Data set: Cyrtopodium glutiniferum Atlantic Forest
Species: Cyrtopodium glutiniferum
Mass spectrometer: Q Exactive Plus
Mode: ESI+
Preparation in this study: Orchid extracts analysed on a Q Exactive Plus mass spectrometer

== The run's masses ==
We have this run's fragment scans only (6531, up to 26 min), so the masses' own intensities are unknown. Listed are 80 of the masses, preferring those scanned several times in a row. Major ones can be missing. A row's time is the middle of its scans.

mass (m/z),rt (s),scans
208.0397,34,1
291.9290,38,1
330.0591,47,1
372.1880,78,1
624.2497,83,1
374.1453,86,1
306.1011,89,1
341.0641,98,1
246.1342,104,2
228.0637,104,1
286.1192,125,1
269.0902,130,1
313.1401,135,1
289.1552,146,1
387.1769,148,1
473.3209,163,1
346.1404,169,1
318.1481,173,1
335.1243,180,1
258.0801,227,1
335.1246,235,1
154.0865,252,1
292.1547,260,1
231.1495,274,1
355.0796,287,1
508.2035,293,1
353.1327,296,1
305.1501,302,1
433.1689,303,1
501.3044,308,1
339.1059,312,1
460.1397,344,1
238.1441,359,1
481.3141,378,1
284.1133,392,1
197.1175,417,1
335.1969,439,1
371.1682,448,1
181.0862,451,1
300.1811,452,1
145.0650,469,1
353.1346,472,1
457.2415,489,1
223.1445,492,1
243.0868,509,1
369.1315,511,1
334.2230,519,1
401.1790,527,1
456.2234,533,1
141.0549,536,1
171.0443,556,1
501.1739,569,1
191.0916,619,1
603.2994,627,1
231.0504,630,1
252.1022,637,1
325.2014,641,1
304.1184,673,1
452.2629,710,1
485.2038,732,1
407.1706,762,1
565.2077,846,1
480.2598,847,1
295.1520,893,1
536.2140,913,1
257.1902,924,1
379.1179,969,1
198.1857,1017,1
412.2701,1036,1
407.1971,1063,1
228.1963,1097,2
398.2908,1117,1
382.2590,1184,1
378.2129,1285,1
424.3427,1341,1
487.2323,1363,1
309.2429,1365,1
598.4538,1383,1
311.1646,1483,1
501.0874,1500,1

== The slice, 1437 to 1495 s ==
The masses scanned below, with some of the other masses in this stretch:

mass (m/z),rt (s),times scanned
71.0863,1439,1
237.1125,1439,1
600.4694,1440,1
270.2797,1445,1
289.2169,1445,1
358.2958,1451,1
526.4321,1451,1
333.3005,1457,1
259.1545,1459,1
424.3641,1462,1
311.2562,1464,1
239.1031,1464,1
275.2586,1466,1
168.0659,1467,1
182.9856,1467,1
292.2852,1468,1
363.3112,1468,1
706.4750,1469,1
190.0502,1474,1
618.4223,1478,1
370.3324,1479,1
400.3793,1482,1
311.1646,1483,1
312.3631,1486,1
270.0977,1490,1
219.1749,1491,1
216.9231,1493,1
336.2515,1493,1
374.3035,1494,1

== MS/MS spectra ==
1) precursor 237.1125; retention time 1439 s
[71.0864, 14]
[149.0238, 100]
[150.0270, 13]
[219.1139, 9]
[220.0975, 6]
C13H17O4+; most likely C13H16O4 as [M+H]+. No structure assigned. Estimated probability 0.84.
Fragment ions: 71.0864 C5H11+ (loss of C8H6O4); 149.0238 C8H5O3+ (loss of C5H12O)
Candidates for C13H16O4 [M+H]+, with the chance of each: 18% Monopentyl Phthalate, CCCCCOC(=O)c1ccccc1C(=O)O; 5% 2-(3-methylbutan-2-yloxycarbonyl)benzoic acid, CC(C)C(C)OC(=O)c1ccccc1C(=O)O; 77% something else

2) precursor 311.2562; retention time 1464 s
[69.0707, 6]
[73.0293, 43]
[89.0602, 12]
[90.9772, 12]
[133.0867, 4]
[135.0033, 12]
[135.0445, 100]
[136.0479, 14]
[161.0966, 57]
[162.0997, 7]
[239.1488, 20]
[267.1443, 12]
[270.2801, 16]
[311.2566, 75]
Low-mass fragments fit 89.0602 C4H9O2+, 69.0707 C5H9+.

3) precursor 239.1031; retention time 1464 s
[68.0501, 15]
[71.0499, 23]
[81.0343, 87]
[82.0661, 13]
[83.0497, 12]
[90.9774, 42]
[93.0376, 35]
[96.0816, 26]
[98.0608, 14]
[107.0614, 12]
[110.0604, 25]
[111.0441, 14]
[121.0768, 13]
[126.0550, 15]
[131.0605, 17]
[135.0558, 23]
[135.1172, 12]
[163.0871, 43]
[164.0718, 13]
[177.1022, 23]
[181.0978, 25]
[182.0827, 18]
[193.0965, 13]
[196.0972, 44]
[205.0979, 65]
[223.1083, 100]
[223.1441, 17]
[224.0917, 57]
Ion formula C11H15N2O4+; adduct and structure open. Estimated probability 0.99.
Fragment ions: 68.0501 C4H6N+ (loss of C7H9NO4); 71.0499 C4H7O+ (loss of C7H8N2O3); 81.0343 C5H5O+ (loss of C6H10N2O3); 82.0661 C5H8N+ (loss of C6H7NO4); 83.0497 C5H7O+ (loss of C6H8N2O3); 96.0816 C6H10N+ (loss of C5H5NO4); 98.0608 C5H8NO+ (loss of C6H7NO3); 107.0614 C6H7N2+ (loss of C5H8O4); 110.0604 C6H8NO+ (loss of C5H7NO3); 111.0441 C6H7O2+ (loss of C5H8N2O2); 121.0768 C7H9N2+ (loss of C4H6O4); 126.0550 C6H8NO2+ (loss of C5H7NO2); 131.0605 C8H7N2+ (loss of C3H8O4); 135.0558 C7H7N2O+ (loss of C4H8O3); 135.1172 C10H15+ (loss of CN2O4); 163.0871 C9H11N2O+ (loss of C2H4O3); 164.0718 C9H10NO2+ (loss of C2H5NO2); 177.1022 C10H13N2O+ (loss of CH2O3); 181.0978 C9H13N2O2+ (loss of C2H2O2); 182.0827 C9H12NO3+ (loss of C2H3NO); 196.0972 C10H14NO3+ (loss of HNCO)

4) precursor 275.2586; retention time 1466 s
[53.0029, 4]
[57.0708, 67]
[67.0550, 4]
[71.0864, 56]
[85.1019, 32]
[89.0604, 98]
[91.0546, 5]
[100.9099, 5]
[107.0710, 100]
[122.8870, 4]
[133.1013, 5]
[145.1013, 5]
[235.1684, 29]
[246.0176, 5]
[M+H]+ of C16H34O3; probably 2-(2-dodecoxyethoxy)ethanol, CCCCCCCCCCCCOCCOCCO or a near isomer. Estimated probability 0.75. Likely class: Organooxygen compounds.
Fragment ions: 57.0708 C4H9+; 67.0550 C5H7+; 71.0864 C5H11+; 85.1019 C6H13+ (loss of C10H22O3); 107.0710 C4H11O3+ (loss of C12H24)

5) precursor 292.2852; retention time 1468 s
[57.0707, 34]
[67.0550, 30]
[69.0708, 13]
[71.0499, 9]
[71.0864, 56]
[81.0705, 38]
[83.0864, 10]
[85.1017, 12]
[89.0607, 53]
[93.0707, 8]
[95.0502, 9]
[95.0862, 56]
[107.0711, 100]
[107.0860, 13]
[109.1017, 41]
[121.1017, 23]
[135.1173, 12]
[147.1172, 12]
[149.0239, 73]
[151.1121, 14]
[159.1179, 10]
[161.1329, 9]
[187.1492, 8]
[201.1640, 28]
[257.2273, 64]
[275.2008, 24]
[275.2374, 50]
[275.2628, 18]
Appears at about the same time as scan 4, and together they fit one molecule, C16H34O3, as [M+H]+ there and [M+NH4]+ here. That would make the ion C16H38NO3+.
Fragment ions: 57.0707 C4H9+; 67.0550 C5H7+; 69.0708 C5H9+; 71.0499 C4H7O+; 71.0864 C5H11+; 81.0705 C6H9+; 83.0864 C6H11+; 85.1017 C6H13+; 93.0707 C7H9+; 95.0862 C7H11+; 107.0711 C4H11O3+ (loss of C12H27N); 107.0860 C8H11+; 109.1017 C8H13+; 121.1017 C9H13+; 135.1173 C10H15+
Candidates for C16H34O3 [M+NH4]+, with the chance of each: 37% 2-(2-dodecoxyethoxy)ethanol, CCCCCCCCCCCCOCCOCCO; 63% something else

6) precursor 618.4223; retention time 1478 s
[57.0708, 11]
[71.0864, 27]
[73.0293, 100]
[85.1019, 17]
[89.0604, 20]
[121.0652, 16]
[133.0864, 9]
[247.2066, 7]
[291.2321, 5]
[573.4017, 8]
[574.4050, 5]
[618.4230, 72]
Best ion formula, uncertain: C32H60NO10+. Estimated probability 0.63.
Fragment ions: 57.0708 C4H9+; 71.0864 C5H11+; 73.0293 C3H5O2+; 85.1019 C6H13+; 89.0604 C4H9O2+; 121.0652 C8H9O+; 133.0864 C6H13O3+; 247.2066 C17H27O+; 573.4017 C31H57O9+ (loss of CH3NO); 618.4230 C32H60NO10+ (precursor)
Candidates for C32H56O10 [M+NH4]+, with the chance of each: 10% CCCCCCCCCc1ccc(OCCOCCOCCOCCOCCOCCOCCOCCOC=O)cc1 (in silico); 4% CCCCCCCCCc1ccc(OCCOCCOCCOCCOCCOCCOCCOCCC(=O)O)cc1; 86% something else

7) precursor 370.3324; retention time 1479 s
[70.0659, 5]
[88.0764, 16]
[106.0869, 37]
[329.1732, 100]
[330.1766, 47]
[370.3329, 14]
Best ion formula, uncertain: C22H44NO3+. Some main peaks are unassigned, so the spectrum may be mixed.

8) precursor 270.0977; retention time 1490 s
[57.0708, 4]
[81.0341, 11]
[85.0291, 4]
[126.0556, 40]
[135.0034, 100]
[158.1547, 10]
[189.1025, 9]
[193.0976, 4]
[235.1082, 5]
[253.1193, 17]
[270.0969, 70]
Low-mass fragments fit 126.0556 C6H8NO2+, 81.0341 C5H5O+.

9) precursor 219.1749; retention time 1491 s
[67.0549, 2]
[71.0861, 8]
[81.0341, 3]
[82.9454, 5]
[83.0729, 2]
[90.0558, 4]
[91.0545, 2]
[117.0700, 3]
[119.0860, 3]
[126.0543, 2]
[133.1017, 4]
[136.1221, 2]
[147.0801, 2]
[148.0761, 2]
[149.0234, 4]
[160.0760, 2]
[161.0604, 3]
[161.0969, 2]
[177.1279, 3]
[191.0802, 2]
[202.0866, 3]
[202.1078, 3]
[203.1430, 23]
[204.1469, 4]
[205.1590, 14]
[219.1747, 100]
Ion formula C15H23O+; adduct and structure open.

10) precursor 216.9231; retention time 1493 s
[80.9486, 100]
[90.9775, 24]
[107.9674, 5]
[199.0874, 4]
Likely salt cluster ion: C2H2O4ClNa4+. Estimated probability 0.97.

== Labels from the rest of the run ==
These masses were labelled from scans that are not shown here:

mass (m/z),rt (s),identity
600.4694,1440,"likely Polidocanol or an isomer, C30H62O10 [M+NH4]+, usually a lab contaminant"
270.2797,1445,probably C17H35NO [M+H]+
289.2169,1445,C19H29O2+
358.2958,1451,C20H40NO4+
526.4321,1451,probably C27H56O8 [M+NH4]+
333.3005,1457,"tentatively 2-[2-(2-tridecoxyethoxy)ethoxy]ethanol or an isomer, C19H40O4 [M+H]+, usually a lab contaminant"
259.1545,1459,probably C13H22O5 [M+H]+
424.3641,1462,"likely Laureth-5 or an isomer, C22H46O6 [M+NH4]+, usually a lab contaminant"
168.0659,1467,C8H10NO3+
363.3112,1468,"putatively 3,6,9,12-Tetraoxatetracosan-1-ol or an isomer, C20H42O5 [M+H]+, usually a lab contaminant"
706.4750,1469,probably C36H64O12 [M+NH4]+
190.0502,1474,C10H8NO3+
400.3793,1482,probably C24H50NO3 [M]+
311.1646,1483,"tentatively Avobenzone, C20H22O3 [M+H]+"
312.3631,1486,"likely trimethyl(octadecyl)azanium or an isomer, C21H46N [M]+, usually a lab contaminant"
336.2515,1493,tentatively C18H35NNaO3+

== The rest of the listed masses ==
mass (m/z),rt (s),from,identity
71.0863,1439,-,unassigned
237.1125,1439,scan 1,probably C13H16O4 [M+H]+
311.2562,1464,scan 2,unassigned
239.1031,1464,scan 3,C11H15N2O4+
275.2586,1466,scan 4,"likely 2-(2-dodecoxyethoxy)ethanol or an isomer, C16H34O3 [M+H]+, usually a lab contaminant"
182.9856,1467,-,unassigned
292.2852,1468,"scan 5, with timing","probably [M+NH4]+ of the molecule that gives 275.2586 (likely 2-(2-dodecoxyethoxy)ethanol or an isomer), usually a lab contaminant"
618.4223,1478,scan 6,tentatively C32H60NO10+
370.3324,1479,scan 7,tentatively C22H44NO3+ (the spectrum may be mixed)
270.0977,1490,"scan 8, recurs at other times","unassigned (perhaps background, or a peak's tail)"
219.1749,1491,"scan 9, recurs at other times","probably C15H23O+ (perhaps background, or a peak's tail)"
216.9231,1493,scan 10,probably a salt cluster ion
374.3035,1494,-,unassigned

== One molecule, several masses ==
- At 1466 s, 2 masses probably come from one molecule, likely 2-(2-dodecoxyethoxy)ethanol or an isomer (C16H34O3), usually a lab contaminant: 275.2586 [M+H]+ and 292.2852 [M+NH4]+.